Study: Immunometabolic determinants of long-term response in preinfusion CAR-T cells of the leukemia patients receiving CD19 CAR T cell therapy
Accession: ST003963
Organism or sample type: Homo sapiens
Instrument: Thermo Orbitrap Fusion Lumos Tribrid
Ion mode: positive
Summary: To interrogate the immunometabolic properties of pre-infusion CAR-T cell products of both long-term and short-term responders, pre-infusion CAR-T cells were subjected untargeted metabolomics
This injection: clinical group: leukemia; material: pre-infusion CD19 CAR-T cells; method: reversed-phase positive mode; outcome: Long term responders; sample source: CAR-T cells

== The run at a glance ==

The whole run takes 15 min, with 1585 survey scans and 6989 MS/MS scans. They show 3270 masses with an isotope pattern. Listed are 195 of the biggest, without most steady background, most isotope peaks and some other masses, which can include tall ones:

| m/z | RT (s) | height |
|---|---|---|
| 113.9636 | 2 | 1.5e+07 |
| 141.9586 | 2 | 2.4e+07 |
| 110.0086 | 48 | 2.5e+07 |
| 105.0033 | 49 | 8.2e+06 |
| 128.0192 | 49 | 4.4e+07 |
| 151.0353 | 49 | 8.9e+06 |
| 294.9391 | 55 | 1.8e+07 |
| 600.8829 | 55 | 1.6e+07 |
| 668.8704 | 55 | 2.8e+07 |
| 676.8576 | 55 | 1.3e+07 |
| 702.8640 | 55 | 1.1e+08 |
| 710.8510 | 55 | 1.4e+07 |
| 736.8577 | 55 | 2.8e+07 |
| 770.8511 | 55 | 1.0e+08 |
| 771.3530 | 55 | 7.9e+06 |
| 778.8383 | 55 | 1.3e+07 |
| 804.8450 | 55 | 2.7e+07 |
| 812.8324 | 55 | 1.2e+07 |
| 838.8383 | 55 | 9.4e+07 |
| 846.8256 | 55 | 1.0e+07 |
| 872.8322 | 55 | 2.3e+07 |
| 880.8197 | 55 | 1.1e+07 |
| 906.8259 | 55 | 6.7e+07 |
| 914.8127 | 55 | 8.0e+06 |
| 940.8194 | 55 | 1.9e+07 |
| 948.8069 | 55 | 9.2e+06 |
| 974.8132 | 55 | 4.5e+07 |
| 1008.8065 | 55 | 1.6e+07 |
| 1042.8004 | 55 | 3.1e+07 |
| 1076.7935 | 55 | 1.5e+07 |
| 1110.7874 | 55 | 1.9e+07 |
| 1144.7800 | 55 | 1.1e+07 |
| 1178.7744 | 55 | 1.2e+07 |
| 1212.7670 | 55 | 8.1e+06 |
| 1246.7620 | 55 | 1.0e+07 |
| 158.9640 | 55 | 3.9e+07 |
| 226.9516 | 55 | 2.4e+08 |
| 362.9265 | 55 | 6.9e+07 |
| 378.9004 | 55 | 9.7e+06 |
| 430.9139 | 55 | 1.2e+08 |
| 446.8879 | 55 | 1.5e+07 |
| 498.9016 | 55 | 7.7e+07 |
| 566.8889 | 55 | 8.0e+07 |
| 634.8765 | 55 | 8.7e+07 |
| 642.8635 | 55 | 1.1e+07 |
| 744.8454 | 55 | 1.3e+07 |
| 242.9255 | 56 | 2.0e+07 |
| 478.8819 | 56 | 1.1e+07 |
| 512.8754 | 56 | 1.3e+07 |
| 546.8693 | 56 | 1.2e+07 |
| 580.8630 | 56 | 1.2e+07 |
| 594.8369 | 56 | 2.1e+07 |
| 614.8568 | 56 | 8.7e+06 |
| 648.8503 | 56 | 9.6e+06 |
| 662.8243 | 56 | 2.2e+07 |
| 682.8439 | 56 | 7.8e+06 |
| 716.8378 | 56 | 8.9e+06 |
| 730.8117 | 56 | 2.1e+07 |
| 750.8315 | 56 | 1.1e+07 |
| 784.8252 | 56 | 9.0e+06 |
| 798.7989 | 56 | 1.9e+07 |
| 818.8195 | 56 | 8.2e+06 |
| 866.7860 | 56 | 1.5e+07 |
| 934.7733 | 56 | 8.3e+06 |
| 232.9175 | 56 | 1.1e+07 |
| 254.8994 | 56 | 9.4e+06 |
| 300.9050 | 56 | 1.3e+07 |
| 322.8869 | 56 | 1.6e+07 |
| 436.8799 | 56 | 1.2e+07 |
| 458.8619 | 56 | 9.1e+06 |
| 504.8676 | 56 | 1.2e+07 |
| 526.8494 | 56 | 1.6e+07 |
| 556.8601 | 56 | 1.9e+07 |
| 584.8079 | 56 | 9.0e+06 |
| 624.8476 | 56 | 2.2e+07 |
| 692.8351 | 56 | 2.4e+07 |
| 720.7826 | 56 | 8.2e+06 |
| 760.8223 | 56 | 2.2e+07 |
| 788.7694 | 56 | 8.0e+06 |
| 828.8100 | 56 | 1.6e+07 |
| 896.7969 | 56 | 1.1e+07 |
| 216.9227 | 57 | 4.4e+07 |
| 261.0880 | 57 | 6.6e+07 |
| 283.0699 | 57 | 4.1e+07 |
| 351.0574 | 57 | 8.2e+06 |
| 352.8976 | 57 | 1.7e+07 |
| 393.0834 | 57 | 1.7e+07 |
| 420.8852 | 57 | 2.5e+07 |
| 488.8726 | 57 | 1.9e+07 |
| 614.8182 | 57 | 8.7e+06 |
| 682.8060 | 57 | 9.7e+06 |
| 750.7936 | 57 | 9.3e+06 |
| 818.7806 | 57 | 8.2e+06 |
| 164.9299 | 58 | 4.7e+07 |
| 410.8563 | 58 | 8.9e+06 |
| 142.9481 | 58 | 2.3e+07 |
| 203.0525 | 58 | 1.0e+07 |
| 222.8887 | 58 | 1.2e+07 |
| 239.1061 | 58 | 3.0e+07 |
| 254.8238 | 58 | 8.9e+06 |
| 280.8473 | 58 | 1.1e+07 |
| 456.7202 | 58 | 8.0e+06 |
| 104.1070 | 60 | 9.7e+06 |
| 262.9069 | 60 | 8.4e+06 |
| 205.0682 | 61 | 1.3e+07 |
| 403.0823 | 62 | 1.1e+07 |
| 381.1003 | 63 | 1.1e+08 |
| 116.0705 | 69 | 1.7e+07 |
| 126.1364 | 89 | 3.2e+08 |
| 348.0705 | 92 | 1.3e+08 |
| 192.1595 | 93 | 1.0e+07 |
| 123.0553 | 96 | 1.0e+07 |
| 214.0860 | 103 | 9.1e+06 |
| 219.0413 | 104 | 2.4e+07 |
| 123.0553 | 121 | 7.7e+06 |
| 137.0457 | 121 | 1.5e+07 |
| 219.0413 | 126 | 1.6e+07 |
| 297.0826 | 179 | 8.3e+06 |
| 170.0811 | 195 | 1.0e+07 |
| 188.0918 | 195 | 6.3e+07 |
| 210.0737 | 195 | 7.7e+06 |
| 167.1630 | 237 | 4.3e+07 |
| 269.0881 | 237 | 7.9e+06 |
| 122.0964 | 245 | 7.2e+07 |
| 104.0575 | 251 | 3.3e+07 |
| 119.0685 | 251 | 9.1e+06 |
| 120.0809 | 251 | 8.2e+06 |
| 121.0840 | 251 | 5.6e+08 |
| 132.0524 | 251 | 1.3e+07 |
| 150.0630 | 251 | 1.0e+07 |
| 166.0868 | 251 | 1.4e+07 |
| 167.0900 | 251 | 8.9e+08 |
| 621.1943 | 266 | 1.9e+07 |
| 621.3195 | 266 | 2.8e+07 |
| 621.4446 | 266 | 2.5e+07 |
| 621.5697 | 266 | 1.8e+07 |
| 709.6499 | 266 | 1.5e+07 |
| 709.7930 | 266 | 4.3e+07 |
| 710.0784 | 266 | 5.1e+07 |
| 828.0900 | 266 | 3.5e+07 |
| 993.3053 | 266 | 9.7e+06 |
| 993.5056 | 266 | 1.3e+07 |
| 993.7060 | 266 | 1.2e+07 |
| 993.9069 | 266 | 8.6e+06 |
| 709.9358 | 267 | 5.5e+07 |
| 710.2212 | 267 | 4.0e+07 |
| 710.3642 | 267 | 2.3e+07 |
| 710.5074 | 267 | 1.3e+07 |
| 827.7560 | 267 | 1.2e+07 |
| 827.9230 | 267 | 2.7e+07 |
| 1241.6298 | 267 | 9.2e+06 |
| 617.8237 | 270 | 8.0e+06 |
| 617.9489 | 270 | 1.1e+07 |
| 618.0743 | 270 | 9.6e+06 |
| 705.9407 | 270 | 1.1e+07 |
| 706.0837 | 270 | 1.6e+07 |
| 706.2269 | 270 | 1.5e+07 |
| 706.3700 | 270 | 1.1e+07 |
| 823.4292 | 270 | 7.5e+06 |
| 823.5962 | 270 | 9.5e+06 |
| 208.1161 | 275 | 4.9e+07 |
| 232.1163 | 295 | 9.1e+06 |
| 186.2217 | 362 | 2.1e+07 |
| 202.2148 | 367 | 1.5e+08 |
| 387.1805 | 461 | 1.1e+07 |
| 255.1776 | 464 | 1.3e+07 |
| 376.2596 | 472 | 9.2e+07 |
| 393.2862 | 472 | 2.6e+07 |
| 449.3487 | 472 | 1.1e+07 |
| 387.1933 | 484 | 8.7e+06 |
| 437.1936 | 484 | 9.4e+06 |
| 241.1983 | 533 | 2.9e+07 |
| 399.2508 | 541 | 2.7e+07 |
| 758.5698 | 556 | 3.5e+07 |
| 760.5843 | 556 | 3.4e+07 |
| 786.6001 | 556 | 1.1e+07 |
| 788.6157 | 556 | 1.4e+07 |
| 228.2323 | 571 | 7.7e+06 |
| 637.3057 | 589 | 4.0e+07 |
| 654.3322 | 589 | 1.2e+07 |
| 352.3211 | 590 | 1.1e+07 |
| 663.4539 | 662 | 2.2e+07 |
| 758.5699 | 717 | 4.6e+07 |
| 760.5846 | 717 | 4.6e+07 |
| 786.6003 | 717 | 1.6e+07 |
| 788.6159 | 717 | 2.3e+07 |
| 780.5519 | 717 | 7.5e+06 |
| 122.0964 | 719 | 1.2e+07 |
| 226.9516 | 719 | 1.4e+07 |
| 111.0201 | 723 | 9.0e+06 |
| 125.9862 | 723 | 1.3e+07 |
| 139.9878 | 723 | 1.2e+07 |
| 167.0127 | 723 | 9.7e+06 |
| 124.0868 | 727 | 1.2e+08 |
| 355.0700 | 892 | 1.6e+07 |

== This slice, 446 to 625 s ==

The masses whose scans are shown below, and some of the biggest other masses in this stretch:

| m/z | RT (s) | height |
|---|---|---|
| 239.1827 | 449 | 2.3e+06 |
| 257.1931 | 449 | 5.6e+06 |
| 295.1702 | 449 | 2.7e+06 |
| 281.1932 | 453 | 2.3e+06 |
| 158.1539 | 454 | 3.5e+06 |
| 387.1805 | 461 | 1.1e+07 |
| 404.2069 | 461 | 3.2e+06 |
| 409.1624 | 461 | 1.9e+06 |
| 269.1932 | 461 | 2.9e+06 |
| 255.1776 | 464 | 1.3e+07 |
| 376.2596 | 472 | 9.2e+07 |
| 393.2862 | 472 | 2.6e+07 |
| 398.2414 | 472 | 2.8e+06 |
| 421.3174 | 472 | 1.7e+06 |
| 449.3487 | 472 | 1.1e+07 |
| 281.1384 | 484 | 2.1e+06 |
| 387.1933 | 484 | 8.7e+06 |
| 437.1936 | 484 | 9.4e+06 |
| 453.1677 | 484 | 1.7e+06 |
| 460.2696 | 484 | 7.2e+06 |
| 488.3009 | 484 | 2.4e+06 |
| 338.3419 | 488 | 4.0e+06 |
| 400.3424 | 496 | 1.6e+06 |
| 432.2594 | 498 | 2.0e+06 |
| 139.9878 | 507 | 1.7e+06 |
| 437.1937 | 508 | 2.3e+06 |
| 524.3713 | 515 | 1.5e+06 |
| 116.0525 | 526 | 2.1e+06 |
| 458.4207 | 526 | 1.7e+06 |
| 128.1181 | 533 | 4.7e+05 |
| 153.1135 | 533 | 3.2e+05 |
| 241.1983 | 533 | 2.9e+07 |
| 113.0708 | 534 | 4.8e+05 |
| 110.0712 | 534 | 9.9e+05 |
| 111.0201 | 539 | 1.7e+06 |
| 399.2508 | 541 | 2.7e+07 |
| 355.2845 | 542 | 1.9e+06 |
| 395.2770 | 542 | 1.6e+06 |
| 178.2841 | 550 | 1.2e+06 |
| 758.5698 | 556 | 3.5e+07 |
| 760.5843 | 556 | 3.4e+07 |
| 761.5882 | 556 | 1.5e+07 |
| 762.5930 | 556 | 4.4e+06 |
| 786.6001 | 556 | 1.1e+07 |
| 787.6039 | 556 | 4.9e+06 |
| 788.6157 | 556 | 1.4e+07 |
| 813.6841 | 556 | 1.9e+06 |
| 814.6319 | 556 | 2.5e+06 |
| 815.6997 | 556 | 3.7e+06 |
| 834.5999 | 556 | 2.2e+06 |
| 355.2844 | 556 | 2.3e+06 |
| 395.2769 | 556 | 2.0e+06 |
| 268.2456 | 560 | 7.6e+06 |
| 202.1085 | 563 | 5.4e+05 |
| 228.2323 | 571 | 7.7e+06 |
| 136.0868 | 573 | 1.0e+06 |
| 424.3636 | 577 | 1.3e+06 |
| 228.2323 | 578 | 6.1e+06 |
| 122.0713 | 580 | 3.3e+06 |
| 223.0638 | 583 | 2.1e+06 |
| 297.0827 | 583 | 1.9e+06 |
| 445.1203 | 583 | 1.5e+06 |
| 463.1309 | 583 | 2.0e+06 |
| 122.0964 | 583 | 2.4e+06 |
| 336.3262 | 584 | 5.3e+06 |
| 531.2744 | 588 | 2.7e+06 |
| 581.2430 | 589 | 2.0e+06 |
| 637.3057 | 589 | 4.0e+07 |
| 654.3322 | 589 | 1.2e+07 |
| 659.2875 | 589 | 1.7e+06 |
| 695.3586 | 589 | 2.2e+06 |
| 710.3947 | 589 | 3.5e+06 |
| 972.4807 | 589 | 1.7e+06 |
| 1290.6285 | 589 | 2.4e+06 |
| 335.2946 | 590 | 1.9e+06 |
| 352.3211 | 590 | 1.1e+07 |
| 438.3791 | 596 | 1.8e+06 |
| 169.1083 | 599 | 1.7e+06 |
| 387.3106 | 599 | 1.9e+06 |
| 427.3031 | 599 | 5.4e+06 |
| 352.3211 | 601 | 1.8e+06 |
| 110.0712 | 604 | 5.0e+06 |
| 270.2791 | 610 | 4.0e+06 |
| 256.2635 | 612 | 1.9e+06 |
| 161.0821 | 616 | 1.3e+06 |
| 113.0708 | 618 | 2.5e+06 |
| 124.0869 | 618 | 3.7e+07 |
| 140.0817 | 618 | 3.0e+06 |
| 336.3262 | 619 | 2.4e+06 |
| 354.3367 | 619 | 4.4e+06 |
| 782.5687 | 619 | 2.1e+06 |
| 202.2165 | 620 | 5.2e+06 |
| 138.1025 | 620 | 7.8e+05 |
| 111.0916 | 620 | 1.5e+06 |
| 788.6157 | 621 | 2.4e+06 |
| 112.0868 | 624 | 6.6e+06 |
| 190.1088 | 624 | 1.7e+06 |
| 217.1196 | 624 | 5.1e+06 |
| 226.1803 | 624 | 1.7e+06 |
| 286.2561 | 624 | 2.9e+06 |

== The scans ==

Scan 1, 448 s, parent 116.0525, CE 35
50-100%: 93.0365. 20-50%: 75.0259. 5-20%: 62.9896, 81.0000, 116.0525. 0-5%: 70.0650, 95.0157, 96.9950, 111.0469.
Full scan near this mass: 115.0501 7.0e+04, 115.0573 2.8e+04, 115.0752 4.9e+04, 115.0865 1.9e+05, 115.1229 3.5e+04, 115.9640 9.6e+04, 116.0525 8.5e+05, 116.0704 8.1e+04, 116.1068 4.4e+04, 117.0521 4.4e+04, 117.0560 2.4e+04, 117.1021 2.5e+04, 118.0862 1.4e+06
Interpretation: Probably not a sample metabolite as such: aluminium adduct ion, AlC3H9N2O+. (p = 0.74)

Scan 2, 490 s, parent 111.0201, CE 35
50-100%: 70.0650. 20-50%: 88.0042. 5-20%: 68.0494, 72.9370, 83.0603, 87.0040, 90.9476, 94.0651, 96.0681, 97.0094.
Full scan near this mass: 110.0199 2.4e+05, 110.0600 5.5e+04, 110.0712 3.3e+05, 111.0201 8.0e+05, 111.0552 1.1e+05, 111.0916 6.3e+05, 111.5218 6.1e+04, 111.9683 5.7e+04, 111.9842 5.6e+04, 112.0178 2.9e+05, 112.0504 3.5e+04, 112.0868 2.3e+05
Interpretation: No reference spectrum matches. No confident formula. The spectrum may be mixed.

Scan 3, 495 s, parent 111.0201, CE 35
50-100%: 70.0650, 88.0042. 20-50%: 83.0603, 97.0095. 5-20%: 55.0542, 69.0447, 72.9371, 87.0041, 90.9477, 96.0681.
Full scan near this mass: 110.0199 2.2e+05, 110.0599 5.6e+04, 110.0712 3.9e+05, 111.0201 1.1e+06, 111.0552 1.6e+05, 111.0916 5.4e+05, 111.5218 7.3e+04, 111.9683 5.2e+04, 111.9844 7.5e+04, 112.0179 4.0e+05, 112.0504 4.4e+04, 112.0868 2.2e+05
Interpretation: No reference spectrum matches. No confident formula.

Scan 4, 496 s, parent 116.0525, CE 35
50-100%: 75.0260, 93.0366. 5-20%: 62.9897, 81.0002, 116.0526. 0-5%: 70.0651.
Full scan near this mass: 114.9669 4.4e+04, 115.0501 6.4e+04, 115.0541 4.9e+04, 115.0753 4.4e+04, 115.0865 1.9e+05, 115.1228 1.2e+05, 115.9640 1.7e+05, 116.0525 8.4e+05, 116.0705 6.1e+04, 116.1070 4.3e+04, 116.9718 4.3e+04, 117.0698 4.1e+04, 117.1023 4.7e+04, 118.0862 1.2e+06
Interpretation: Probably not a sample metabolite as such: aluminium adduct ion, AlC3H9N2O+. (p = 0.74)

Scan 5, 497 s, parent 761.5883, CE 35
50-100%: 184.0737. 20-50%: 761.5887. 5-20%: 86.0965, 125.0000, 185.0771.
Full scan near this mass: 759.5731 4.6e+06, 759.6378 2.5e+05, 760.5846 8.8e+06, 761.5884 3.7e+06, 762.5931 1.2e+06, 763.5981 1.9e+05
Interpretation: Probably PC 34:1, C42H82NO8P, as [M+H]+. The selected precursor is its M+1 isotope peak. (p = 0.87)

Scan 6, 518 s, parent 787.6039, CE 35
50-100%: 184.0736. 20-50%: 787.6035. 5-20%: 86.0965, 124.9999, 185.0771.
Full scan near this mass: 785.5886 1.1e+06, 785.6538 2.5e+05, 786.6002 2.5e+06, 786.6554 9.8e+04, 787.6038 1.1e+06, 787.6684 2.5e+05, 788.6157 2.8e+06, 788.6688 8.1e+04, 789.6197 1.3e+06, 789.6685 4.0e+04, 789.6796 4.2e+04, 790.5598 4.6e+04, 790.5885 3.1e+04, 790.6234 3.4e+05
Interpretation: The ion is C44H85NO8P+. (p = 0.98) Likely class: Glycerophospholipids. The selected precursor is its M+1 isotope peak.

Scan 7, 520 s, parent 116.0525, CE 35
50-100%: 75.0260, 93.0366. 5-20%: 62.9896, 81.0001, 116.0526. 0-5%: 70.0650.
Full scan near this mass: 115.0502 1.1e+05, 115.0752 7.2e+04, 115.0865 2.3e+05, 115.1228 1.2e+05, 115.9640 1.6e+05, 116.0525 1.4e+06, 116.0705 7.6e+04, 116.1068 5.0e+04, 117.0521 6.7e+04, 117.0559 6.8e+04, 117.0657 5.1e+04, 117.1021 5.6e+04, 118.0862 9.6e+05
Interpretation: Probably not a sample metabolite as such: aluminium adduct ion, AlC3H9N2O+. (p = 0.74)

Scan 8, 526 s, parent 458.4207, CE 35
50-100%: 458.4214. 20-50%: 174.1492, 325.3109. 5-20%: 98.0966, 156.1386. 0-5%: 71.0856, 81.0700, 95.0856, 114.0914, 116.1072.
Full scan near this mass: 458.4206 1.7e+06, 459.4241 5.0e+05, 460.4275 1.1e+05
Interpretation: The ion is C27H56NO4+. (p = 0.99). Likely class: Fatty Acyls.
Peak formulas, by exact mass:
  81.0700 C6H9+
  95.0856 C7H11+
  98.0966 C6H12N+
  114.0914 C6H12NO+
  116.1072 C6H14NO+
  156.1386 C9H18NO+
  174.1492 C9H20NO2+
  325.3109 C21H41O2+ (loss of C6H15NO2)
  458.4214 C27H56NO4+ (precursor)

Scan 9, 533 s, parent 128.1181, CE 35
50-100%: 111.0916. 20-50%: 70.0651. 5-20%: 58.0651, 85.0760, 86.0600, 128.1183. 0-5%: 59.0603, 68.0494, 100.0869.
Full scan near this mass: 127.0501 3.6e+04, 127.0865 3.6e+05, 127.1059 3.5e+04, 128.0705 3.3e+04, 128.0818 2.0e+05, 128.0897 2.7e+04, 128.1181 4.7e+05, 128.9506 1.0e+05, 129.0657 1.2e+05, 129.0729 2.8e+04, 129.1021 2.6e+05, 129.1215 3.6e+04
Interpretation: Level 3: related to the [M+H]+ ion of 1-Methylhistamine, Cn1cnc(CCN)c1, with +H2 (+2.0157 Da). (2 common, 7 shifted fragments) Ion C6H14N3+, neutral C6H13N3. The formula is firmer than the structure.
Peak formulas, by exact mass:
  58.0651 C3H8N+ (loss of C3H6N2)
  68.0494 C4H6N+ (loss of C2H8N2)
  70.0651 C4H8N+ (loss of C2H6N2)
  111.0916 C6H11N2+ (loss of NH3)
  128.1183 C6H14N3+ (precursor)

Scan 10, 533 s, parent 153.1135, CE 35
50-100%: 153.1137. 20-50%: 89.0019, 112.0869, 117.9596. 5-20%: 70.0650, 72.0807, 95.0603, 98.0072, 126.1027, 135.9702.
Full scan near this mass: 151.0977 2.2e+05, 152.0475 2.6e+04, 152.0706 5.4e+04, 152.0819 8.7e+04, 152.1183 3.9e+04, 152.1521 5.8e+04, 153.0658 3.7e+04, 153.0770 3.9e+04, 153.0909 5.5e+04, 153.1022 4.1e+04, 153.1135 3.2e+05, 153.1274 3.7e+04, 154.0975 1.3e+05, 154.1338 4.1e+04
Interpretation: The ion is C7H13N4+. (p = 0.97).
Peak formulas, by exact mass:
  70.0650 C4H8N+ (loss of C3H5N3)
  72.0807 C4H10N+ (loss of C3H3N3)
  95.0603 C5H7N2+ (loss of C2H6N2)
  112.0869 C5H10N3+ (loss of C2H3N)
  126.1027 C6H12N3+ (loss of HCN)
  153.1137 C7H13N4+ (precursor)

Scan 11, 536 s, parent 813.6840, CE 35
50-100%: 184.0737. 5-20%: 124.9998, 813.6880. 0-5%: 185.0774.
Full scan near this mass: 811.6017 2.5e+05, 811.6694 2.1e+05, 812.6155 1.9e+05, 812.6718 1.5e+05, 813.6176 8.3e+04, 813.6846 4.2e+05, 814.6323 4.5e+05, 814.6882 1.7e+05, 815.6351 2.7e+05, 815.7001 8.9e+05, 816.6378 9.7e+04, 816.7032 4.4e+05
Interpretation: [M+H]+ of SM 42:2;O2, C47H93N2O6P (rule-based lipid annotation).
Peak formulas, by exact mass:
  124.9998 C2H6O4P+
  184.0737 C5H15NO4P+
  813.6880 C47H94N2O6P+ (precursor)

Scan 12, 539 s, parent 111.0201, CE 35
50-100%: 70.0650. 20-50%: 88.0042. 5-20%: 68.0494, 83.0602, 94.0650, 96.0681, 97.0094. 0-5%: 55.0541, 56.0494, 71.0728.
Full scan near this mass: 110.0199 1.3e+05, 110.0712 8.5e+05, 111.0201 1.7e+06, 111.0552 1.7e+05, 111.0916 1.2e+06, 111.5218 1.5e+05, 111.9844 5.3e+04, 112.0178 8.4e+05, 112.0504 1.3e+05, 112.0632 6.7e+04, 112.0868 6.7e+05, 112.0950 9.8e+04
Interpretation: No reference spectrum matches. No confident formula. The spectrum may be mixed.

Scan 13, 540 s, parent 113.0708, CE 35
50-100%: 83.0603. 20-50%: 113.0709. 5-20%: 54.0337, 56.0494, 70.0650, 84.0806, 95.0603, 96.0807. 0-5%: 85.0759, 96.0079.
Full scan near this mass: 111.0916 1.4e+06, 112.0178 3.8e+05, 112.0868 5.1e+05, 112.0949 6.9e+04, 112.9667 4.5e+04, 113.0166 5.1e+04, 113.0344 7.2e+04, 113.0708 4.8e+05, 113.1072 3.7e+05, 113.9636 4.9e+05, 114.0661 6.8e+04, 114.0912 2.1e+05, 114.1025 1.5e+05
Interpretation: C5H9N2O+; most likely C5H8N2O as [M+H]+. No structure assigned. (p = 0.76) The spectrum may be mixed.
Peak formulas, by exact mass:
  54.0337 C3H4N+ (loss of C2H5NO)
  56.0494 C3H6N+ (loss of C2H3NO)
  70.0650 C4H8N+ (loss of HNCO)
  83.0603 C4H7N2+ (loss of CH2O)
  85.0759 C4H9N2+ (loss of CO)
  95.0603 C5H7N2+ (loss of H2O)
  113.0709 C5H9N2O+ (precursor)

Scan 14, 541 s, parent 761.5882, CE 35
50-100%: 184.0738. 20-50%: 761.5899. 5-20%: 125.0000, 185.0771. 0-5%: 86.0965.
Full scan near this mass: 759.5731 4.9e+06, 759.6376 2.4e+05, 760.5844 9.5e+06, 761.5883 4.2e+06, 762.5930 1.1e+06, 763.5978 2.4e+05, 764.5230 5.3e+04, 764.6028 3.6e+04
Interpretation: Probably PC 34:1, C42H82NO8P, as [M+H]+. The selected precursor is its M+1 isotope peak. (p = 0.87)

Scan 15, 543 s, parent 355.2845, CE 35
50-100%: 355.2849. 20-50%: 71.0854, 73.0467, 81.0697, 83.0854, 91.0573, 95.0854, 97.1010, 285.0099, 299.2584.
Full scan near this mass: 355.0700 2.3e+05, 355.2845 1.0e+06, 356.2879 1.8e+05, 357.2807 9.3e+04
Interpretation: C21H39O4+; most likely C21H38O4 as [M+H]+. No structure assigned. (p = 0.91).
Peak formulas, by exact mass:
  71.0854 C5H11+
  81.0697 C6H9+
  83.0854 C6H11+
  95.0854 C7H11+
  97.1010 C7H13+
  299.2584 C18H35O3+ (loss of C3H4O)
  355.2849 C21H39O4+ (precursor)

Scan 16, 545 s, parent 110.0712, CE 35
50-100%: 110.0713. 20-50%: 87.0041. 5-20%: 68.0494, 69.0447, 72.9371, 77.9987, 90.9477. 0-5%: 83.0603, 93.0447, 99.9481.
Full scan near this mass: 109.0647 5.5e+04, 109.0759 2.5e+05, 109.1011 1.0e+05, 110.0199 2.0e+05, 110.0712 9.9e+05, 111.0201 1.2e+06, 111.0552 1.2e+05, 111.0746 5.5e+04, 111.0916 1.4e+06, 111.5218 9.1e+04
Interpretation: The ion is C5H8N3+. A better scan would help confirm this.

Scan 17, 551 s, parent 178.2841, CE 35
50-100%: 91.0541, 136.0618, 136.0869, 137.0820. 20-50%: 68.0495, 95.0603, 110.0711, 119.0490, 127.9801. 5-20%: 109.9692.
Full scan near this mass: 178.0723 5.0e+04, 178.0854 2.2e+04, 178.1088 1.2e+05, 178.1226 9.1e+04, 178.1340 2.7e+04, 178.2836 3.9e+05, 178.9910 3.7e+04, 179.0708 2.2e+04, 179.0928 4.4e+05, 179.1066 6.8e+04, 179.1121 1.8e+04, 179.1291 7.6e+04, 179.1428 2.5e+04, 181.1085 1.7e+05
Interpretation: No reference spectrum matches. No confident formula.

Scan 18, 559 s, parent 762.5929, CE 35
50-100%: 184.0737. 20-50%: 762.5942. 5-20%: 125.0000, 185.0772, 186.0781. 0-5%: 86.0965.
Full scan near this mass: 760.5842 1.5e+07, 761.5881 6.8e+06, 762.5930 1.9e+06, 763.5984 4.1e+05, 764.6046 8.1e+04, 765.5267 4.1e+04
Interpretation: Probably PC 34:1, C42H82NO8P, as [M+H]+. The selected precursor is its M+2 isotope peak. (p = 0.85)

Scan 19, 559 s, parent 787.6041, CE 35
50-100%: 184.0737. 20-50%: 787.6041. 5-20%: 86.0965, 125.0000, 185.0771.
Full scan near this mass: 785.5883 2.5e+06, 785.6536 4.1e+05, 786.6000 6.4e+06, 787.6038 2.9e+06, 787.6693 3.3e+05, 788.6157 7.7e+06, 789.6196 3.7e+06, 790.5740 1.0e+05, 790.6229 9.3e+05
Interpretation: The ion is C44H85NO8P+. (p = 0.98) Likely class: Glycerophospholipids. The selected precursor is its M+1 isotope peak.

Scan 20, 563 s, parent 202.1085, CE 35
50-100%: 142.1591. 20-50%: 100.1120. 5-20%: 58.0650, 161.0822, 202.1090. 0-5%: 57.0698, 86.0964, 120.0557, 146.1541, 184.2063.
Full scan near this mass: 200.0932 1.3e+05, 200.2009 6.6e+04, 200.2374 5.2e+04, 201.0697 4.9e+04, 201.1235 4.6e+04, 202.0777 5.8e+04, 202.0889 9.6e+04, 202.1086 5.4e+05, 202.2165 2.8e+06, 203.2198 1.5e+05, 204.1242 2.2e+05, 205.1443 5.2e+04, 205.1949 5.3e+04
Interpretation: Ion formula probably C10H12N5+. The call may need more than this one scan. Some main peaks are unassigned, so the spectrum may be mixed. The spectrum may be mixed.

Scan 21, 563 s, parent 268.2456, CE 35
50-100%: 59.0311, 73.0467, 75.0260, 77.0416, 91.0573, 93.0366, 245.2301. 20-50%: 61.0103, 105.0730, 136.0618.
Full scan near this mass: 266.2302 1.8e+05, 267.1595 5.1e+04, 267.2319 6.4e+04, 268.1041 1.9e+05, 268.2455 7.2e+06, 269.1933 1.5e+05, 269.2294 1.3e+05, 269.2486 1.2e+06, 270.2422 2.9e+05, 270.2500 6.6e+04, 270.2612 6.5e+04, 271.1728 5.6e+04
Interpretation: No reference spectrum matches. No confident formula.

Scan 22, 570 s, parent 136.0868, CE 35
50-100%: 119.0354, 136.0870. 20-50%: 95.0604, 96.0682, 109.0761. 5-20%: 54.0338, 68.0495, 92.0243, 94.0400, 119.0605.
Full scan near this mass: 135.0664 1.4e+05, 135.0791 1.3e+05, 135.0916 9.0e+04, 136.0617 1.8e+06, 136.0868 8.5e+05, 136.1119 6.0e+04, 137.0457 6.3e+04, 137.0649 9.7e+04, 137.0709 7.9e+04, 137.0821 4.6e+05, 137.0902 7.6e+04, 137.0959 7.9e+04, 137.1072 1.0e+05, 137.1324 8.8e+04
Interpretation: The ion is C7H10N3+. (p = 0.99) The spectrum may be mixed.
Peak formulas, by exact mass:
  54.0338 C3H4N+ (loss of C4H6N2)
  68.0495 C4H6N+ (loss of C3H4N2)
  92.0243 C4H2N3+ (loss of C3H8)
  94.0400 C4H4N3+ (loss of C3H6)
  95.0604 C5H7N2+ (loss of C2H3N)
  109.0761 C6H9N2+ (loss of HCN)
  119.0605 C7H7N2+ (loss of NH3)
  136.0870 C7H10N3+ (precursor)

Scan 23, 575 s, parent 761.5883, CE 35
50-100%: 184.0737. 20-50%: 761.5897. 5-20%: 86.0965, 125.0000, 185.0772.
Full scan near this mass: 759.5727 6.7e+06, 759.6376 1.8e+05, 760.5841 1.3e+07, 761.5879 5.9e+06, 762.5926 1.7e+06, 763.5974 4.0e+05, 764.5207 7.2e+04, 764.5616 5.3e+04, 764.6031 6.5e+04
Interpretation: Probably PC 34:1, C42H82NO8P, as [M+H]+. The selected precursor is its M+1 isotope peak. (p = 0.87)

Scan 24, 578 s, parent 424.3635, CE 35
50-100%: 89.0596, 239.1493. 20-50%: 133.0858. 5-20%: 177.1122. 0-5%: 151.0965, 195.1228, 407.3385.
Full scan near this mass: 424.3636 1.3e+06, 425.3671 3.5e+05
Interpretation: Likely Laureth-5, CCCCCCCCCCCCOCCOCCOCCOCCOCCO or a close isomer (C22H46O6, [M+NH4]+). (p = 0.77). Likely class: Organooxygen compounds.
Peak formulas, by exact mass:
  151.0965 C6H15O4+
  239.1493 C10H23O6+ (loss of C12H27N)
Possible structures for C22H46O6 [M+NH4]+ (probability):
  Laureth-5, CCCCCCCCCCCCOCCOCCOCCOCCOCCO (0.48)
  CCCCCCCCCCC(C)OCCOCCOCCOCCOCCO (0.17)
  CCCCCCCCCC(CC)OCCOCCOCCOCCOCCO (0.09)
  CCCCCCCC(CCCC)OCCOCCOCCOCCOCCO (0.04)
  other (0.22)

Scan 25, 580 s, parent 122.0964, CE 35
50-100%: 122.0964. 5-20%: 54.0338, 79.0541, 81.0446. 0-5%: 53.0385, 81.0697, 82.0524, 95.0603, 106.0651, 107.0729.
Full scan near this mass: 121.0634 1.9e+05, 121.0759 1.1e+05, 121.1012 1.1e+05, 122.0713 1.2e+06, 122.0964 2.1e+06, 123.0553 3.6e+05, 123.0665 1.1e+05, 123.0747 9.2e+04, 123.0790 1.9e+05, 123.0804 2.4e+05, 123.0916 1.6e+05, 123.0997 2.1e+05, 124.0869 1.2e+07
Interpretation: C8H12N+; most likely C8H11N as [M+H]+. No structure assigned. (p = 1.00). Likely class: Pyridines and derivatives.
Peak formulas, by exact mass:
  53.0385 C4H5+ (loss of C4H7N)
  54.0338 C3H4N+ (loss of C5H8)
  79.0541 C6H7+ (loss of C2H5N)
  81.0697 C6H9+ (loss of C2H3N)
  106.0651 C7H8N+ (loss of CH4)
  107.0729 C7H9N+•
  122.0964 C8H12N+ (precursor)
Possible structures for C8H11N [M+H]+ (probability):
  2,4,6-Trimethylpyridine, Cc1cc(C)nc(C)c1 (0.46)
  2,3,6-trimethylpyridine, Cc1ccc(C)c(C)n1 (0.06)
  other (0.48)

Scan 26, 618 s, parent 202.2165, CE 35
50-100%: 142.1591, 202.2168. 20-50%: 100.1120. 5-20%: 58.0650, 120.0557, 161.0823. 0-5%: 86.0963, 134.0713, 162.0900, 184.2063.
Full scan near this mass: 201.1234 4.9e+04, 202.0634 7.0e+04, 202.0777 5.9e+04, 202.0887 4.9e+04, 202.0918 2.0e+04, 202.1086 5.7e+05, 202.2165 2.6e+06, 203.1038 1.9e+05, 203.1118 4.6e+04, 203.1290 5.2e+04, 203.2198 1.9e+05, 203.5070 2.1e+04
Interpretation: C12H28NO+; most likely C12H27NO as [M+H]+. No structure assigned. (p = 0.97). Likely class: Organonitrogen compounds.
Peak formulas, by exact mass:
  58.0650 C3H8N+ (loss of C9H20O)
  100.1120 C6H14N+ (loss of C6H14O)
  142.1591 C9H20N+ (loss of C3H8O)
  202.2168 C12H28NO+ (precursor)
Possible structures for C12H27NO [M+H]+ (probability):
  4-(dibutylamino)butan-2-ol, CCCCN(CCCC)CCC(C)O (in silico) (0.17)
  other (0.83)

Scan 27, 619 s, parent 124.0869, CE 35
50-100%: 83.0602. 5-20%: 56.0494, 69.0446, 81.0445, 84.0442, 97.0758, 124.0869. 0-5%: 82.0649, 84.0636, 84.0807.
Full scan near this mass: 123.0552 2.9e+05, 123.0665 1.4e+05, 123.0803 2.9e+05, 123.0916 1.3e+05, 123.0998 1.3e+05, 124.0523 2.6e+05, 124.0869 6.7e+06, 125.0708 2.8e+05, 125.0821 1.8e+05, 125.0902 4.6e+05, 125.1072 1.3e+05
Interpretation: The ion is C6H10N3+. (p = 0.99).
Peak formulas, by exact mass:
  56.0494 C3H6N+ (loss of C3H4N2)
  69.0446 C3H5N2+ (loss of C3H5N)
  81.0445 C4H5N2+ (loss of C2H5N)
  83.0602 C4H7N2+ (loss of C2H3N)
  84.0807 C5H10N+ (loss of CN2)
  97.0758 C5H9N2+ (loss of HCN)
  124.0869 C6H10N3+ (precursor)

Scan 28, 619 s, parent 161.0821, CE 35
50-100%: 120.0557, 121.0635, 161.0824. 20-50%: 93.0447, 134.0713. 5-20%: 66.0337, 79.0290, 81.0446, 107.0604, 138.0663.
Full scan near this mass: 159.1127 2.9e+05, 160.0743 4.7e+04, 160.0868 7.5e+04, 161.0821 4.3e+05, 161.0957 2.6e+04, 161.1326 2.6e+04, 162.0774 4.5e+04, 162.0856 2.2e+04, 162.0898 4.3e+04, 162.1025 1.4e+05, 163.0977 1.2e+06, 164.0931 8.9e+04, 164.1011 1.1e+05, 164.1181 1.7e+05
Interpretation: The ion is C8H9N4+. (p = 1.00).
Peak formulas, by exact mass:
  66.0337 C4H4N+ (loss of C4H5N3)
  79.0290 C4H3N2+ (loss of C4H6N2)
  81.0446 C4H5N2+ (loss of C4H4N2)
  93.0447 C5H5N2+ (loss of C3H4N2)
  107.0604 C6H7N2+ (loss of C2H2N2)
  120.0557 C6H6N3+ (loss of C2H3N)
  121.0635 C6H7N3+•
  134.0713 C7H8N3+ (loss of HCN)
  161.0824 C8H9N4+ (precursor)

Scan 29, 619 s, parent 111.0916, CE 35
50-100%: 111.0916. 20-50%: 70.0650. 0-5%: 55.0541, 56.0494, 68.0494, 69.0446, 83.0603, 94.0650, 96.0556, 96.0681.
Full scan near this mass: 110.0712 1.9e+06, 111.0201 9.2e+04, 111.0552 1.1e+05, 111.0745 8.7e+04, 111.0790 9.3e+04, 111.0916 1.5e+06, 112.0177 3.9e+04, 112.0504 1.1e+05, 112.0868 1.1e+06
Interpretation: The ion is C6H11N2+. (p = 1.00).
Peak formulas, by exact mass:
  56.0494 C3H6N+ (loss of C3H5N)
  68.0494 C4H6N+ (loss of C2H5N)
  69.0446 C3H5N2+ (loss of C3H6)
  70.0650 C4H8N+ (loss of C2H3N)
  83.0603 C4H7N2+ (loss of C2H4)
  94.0650 C6H8N+ (loss of NH3)
  111.0916 C6H11N2+ (precursor)

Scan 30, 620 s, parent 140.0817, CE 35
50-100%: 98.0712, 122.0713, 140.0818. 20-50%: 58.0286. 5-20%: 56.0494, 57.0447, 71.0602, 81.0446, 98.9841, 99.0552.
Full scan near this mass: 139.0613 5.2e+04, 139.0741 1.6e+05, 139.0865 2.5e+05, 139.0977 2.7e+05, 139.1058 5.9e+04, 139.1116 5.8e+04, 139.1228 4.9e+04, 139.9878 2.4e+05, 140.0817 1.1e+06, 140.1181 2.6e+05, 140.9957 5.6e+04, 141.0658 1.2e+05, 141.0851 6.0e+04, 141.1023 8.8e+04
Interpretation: The ion is C6H10N3O+. (p = 0.99).
Peak formulas, by exact mass:
  56.0494 C3H6N+ (loss of C3H4N2O)
  57.0447 C2H5N2+ (loss of C4H5NO)
  58.0286 C2H4NO+ (loss of C4H6N2)
  71.0602 C3H7N2+ (loss of C3H3NO)
  81.0446 C4H5N2+ (loss of C2H5NO)
  98.0712 C4H8N3+ (loss of C2H2O)
  99.0552 C4H7N2O+ (loss of C2H3N)
  122.0713 C6H8N3+ (loss of H2O)
  140.0818 C6H10N3O+ (precursor)

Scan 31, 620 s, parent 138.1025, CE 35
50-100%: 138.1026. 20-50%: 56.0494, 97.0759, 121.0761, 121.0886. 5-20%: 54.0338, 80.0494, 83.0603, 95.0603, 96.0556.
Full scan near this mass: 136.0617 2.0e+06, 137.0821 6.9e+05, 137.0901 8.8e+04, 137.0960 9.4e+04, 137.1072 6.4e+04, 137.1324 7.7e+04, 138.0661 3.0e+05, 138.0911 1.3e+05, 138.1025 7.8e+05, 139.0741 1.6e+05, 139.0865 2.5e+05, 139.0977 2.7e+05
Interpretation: The ion is C7H12N3+. (p = 1.00).
Peak formulas, by exact mass:
  54.0338 C3H4N+ (loss of C4H8N2)
  56.0494 C3H6N+ (loss of C4H6N2)
  80.0494 C5H6N+ (loss of C2H6N2)
  83.0603 C4H7N2+ (loss of C3H5N)
  95.0603 C5H7N2+ (loss of C2H5N)
  96.0556 C4H6N3+ (loss of C3H6)
  97.0759 C5H9N2+ (loss of C2H3N)
  121.0761 C7H9N2+ (loss of NH3)
  138.1026 C7H12N3+ (precursor)

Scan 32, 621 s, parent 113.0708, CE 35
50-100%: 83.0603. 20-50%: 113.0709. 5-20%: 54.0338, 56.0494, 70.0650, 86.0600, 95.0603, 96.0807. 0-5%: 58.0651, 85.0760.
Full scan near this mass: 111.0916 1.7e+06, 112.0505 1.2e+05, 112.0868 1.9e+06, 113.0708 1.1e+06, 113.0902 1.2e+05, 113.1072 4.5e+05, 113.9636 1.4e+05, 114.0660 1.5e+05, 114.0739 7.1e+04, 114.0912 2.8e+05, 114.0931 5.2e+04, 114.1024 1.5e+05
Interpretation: C5H9N2O+; most likely C5H8N2O as [M+H]+. No structure assigned. (p = 0.85).
Peak formulas, by exact mass:
  54.0338 C3H4N+ (loss of C2H5NO)
  56.0494 C3H6N+ (loss of C2H3NO)
  58.0651 C3H8N+ (loss of C2HNO)
  70.0650 C4H8N+ (loss of HNCO)
  83.0603 C4H7N2+ (loss of CH2O)
  85.0760 C4H9N2+ (loss of CO)
  86.0600 C4H8NO+ (loss of HCN)
  95.0603 C5H7N2+ (loss of H2O)
  113.0709 C5H9N2O+ (precursor)

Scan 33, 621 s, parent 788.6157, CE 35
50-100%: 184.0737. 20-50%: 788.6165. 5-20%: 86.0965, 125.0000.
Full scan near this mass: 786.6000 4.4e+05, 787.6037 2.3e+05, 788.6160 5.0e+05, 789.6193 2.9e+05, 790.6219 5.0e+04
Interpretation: PC 36:1, C44H86NO8P, [M+H]+; phosphatidylcholine by its class-specific fragments.
Peak formulas, by exact mass:
  86.0965 C5H12N+
  125.0000 C2H6O4P+
  184.0737 C5H15NO4P+
  788.6165 C44H87NO8P+ (precursor)

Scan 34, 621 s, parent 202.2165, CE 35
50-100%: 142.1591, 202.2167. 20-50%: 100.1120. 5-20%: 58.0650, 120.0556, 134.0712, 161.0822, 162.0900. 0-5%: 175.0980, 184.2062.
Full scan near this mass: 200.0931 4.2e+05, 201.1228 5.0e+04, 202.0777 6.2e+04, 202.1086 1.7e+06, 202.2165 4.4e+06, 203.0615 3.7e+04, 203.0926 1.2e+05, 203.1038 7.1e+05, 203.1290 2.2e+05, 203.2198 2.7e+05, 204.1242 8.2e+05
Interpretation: C12H28NO+; most likely C12H27NO as [M+H]+. No structure assigned. (p = 0.97). Likely class: Organonitrogen compounds.
Peak formulas, by exact mass:
  58.0650 C3H8N+ (loss of C9H20O)
  100.1120 C6H14N+ (loss of C6H14O)
  142.1591 C9H20N+ (loss of C3H8O)
  184.2062 C12H26N+ (loss of H2O)
  202.2167 C12H28NO+ (precursor)
Possible structures for C12H27NO [M+H]+ (probability):
  4-(dibutylamino)butan-2-ol, CCCCN(CCCC)CCC(C)O (in silico) (0.17)
  other (0.83)

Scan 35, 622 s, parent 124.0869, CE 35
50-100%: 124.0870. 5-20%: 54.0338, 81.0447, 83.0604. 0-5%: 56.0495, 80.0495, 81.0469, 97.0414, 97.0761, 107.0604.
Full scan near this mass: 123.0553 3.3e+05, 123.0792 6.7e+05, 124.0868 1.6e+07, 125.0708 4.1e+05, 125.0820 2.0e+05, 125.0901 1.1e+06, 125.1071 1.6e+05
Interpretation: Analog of 5-methylcytosine (Cc1cnc(=O)[nH]c1N); mass difference -1.9793, +CH2 -O. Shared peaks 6, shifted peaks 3. Formula C6H9N3, [M+H]+. The link is tentative.
Peak formulas, by exact mass:
  54.0338 C3H4N+ (loss of C3H6N2)
  56.0495 C3H6N+ (loss of C3H4N2)
  80.0495 C5H6N+ (loss of CH4N2)
  81.0447 C4H5N2+ (loss of C2H5N)
  83.0604 C4H7N2+ (loss of C2H3N)
  107.0604 C6H7N2+ (loss of NH3)
  124.0870 C6H10N3+ (precursor)

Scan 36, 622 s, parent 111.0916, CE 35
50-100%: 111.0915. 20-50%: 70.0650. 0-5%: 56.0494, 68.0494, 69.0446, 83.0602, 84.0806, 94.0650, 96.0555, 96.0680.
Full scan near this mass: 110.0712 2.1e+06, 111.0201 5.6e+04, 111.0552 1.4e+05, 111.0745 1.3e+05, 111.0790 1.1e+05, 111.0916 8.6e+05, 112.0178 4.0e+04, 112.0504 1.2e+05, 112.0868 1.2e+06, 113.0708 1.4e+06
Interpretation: The ion is C6H11N2+. (p = 1.00).
Peak formulas, by exact mass:
  56.0494 C3H6N+ (loss of C3H5N)
  68.0494 C4H6N+ (loss of C2H5N)
  69.0446 C3H5N2+ (loss of C3H6)
  70.0650 C4H8N+ (loss of C2H3N)
  83.0602 C4H7N2+ (loss of C2H4)
  84.0806 C5H10N+ (loss of HCN)
  94.0650 C6H8N+ (loss of NH3)
  111.0915 C6H11N2+ (precursor)

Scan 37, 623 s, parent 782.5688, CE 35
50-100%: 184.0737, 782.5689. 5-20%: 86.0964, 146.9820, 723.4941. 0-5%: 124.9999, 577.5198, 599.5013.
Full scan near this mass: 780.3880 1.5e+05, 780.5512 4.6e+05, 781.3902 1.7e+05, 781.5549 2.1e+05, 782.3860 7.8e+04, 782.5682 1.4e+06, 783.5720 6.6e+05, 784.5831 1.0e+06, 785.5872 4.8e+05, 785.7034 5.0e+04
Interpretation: The ion is C42H82NNaO8P+. (p = 0.97). Likely class: Glycerophospholipids.
Peak formulas, by exact mass:
  86.0964 C5H12N+
  146.9820 C2H5NaO4P+
  723.4941 C39H73NaO8P+ (loss of C3H9N)
  782.5689 C42H82NNaO8P+ (precursor)

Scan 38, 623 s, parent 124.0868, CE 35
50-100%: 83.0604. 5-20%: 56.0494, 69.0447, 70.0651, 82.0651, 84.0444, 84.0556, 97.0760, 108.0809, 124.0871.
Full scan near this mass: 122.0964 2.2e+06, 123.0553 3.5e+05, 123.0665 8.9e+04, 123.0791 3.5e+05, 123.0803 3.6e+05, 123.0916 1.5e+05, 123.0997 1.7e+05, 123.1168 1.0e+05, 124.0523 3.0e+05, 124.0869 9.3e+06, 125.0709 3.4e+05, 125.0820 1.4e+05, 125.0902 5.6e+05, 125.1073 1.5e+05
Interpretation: The ion is C6H10N3+. (p = 0.99).
Peak formulas, by exact mass:
  56.0494 C3H6N+ (loss of C3H4N2)
  69.0447 C3H5N2+ (loss of C3H5N)
  70.0651 C4H8N+ (loss of C2H2N2)
  82.0651 C5H8N+ (loss of CH2N2)
  83.0604 C4H7N2+ (loss of C2H3N)
  84.0556 C3H6N3+ (loss of C3H4)
  97.0760 C5H9N2+ (loss of HCN)
  124.0871 C6H10N3+ (precursor)

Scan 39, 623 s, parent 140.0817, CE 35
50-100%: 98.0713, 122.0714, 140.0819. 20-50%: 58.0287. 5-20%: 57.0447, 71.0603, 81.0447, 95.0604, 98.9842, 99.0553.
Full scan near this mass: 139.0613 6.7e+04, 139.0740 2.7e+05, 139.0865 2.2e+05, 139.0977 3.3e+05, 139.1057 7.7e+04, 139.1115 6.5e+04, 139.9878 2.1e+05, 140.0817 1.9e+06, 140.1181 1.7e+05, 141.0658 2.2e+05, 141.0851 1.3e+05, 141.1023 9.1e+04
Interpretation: The ion is C6H10N3O+. (p = 0.99).
Peak formulas, by exact mass:
  57.0447 C2H5N2+ (loss of C4H5NO)
  58.0287 C2H4NO+ (loss of C4H6N2)
  71.0603 C3H7N2+ (loss of C3H3NO)
  81.0447 C4H5N2+ (loss of C2H5NO)
  95.0604 C5H7N2+ (loss of CH3NO)
  98.0713 C4H8N3+ (loss of C2H2O)
  99.0553 C4H7N2O+ (loss of C2H3N)
  122.0714 C6H8N3+ (loss of H2O)
  140.0819 C6H10N3O+ (precursor)

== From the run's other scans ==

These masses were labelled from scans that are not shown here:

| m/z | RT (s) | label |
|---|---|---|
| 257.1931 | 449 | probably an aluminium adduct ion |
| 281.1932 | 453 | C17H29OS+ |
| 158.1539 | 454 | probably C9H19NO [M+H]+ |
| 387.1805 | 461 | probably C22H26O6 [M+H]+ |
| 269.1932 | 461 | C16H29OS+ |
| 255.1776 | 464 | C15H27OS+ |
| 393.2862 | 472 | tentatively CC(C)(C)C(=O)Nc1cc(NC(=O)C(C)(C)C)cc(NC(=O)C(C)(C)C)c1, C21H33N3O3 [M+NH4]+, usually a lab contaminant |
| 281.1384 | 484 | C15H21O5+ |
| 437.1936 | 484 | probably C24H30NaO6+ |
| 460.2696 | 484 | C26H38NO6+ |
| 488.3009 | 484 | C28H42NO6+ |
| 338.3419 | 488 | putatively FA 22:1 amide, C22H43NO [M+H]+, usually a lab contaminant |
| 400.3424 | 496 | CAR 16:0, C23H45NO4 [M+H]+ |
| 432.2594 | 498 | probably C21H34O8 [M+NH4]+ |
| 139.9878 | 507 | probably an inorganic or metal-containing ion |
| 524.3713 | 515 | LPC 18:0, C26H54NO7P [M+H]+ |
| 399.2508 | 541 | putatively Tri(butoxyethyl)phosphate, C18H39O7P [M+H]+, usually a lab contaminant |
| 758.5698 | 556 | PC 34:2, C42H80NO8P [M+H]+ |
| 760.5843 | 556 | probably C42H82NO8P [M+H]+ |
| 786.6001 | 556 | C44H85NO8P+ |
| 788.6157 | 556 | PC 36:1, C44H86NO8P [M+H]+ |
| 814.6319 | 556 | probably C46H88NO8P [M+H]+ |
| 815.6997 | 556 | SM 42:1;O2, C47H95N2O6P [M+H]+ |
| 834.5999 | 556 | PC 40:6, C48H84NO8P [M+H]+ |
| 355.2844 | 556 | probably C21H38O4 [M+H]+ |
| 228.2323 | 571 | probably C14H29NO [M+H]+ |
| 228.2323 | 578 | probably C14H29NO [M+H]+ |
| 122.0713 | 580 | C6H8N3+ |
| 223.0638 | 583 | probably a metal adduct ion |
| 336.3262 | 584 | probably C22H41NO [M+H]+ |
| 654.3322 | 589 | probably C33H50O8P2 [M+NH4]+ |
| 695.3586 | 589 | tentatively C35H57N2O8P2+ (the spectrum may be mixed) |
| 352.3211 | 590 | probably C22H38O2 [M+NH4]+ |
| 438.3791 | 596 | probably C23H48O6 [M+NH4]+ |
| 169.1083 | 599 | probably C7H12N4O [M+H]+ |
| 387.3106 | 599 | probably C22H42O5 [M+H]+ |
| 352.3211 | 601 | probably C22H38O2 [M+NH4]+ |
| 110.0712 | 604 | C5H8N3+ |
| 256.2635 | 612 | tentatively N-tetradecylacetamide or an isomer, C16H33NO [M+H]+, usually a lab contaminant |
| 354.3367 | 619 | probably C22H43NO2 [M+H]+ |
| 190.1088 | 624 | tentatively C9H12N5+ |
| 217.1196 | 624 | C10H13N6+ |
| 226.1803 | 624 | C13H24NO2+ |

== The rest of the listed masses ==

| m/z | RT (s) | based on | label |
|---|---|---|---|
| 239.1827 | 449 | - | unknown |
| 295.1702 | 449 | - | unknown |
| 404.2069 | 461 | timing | probably [M+NH4]+ of the molecule that gives 387.1805 (C22H26O6) |
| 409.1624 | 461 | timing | probably [M+Na]+ of the molecule that gives 387.1805 (C22H26O6) |
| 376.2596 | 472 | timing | probably [M+H]+ of the molecule that gives 393.2862 (C21H33N3O3), usually a lab contaminant |
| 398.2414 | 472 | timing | probably [M+Na]+ of the molecule that gives 393.2862 (C21H33N3O3), usually a lab contaminant |
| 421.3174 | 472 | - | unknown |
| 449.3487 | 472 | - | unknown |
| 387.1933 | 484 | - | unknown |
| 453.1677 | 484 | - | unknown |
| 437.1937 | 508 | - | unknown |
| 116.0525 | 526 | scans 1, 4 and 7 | probably an aluminium adduct ion |
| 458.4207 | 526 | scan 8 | C27H56NO4+ |
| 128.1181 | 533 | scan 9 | probably C6H13N3 [M+H]+ |
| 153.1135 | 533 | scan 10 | C7H13N4+ |
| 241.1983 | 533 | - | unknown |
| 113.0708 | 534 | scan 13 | probably C5H8N2O [M+H]+ (the spectrum may be mixed) |
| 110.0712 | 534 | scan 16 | probably C5H8N3+ |
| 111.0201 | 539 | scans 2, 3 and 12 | unknown |
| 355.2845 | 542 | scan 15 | probably C21H38O4 [M+H]+ |
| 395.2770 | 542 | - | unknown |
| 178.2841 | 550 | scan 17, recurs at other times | unknown (perhaps background, or a peak's tail) |
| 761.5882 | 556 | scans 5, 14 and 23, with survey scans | probably an isotope peak of 760.5843 |
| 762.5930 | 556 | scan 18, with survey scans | probably an isotope peak of 760.5843 |
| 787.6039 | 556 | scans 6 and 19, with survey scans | probably an isotope peak of 786.6001 |
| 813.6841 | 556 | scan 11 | SM 42:2;O2, C47H93N2O6P [M+H]+ |
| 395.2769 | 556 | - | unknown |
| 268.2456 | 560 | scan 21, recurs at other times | unknown (perhaps background, or a peak's tail) |
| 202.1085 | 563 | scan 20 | tentatively C10H12N5+ (the spectrum may be mixed) |
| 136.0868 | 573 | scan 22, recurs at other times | C7H10N3+ (the spectrum may be mixed) (perhaps background, or a peak's tail) |
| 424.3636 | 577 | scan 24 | likely Laureth-5 or an isomer, C22H46O6 [M+NH4]+, usually a lab contaminant |
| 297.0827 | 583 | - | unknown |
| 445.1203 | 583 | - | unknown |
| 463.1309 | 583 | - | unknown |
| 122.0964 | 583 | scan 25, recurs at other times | probably C8H11N [M+H]+ (perhaps background, or a peak's tail) |
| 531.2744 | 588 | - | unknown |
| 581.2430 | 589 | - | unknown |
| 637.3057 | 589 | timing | probably [M+H]+ of the molecule that gives 654.3322 (C33H50O8P2) |
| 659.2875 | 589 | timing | probably [M+Na]+ of the molecule that gives 654.3322 (C33H50O8P2) |
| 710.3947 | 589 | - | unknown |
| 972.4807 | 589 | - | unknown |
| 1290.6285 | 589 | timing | probably [2M+NH4]+ of the molecule that gives 654.3322 (C33H50O8P2) |
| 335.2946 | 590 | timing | probably [M+H]+ of the molecule that gives 352.3211 (C22H38O2) |
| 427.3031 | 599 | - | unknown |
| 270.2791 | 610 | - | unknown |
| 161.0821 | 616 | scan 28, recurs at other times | C8H9N4+ (perhaps background, or a peak's tail) |
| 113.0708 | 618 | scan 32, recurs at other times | probably C5H8N2O [M+H]+ (perhaps background, or a peak's tail) |
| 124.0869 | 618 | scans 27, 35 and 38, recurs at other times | probably C6H9N3 [M+H]+ (perhaps background, or a peak's tail) |
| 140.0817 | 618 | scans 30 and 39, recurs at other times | C6H10N3O+ (perhaps background, or a peak's tail) |
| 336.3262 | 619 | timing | probably [M+H-H2O]+ of the molecule that gives 354.3367 (C22H43NO2) |
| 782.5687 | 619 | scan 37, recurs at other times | C42H82NNaO8P+ (perhaps background, or a peak's tail) |
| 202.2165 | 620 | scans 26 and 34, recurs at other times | probably C12H27NO [M+H]+ (perhaps background, or a peak's tail) |
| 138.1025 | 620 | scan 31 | C7H12N3+ |
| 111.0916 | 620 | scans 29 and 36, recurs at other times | C6H11N2+ (perhaps background, or a peak's tail) |
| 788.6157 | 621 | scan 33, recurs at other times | PC 36:1, C44H86NO8P [M+H]+ (perhaps background, or a peak's tail) |
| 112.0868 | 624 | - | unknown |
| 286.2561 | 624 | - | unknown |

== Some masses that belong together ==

- At 461 s, 3 masses probably come from one molecule, C22H26O6: 387.1805 [M+H]+, 409.1624 [M+Na]+ and 404.2069 [M+NH4]+.
- At 472 s, 3 masses probably come from one molecule, tentatively CC(C)(C)C(=O)Nc1cc(NC(=O)C(C)(C)C)cc(NC(=O)C(C)(C)C)c1 (C21H33N3O3), usually a lab contaminant: 393.2862 [M+NH4]+, 376.2596 [M+H]+ and 398.2414 [M+Na]+.
- At 589 s, 4 masses probably come from one molecule, C33H50O8P2: 654.3322 [M+NH4]+, 637.3057 [M+H]+, 659.2875 [M+Na]+ and 1290.6285 [2M+NH4]+.
- At 590 s, 2 masses probably come from one molecule, C22H38O2: 352.3211 [M+NH4]+ and 335.2946 [M+H]+.
- At 619 s, 2 masses probably come from one molecule, C22H43NO2: 354.3367 [M+H]+ and 336.3262 [M+H-H2O]+.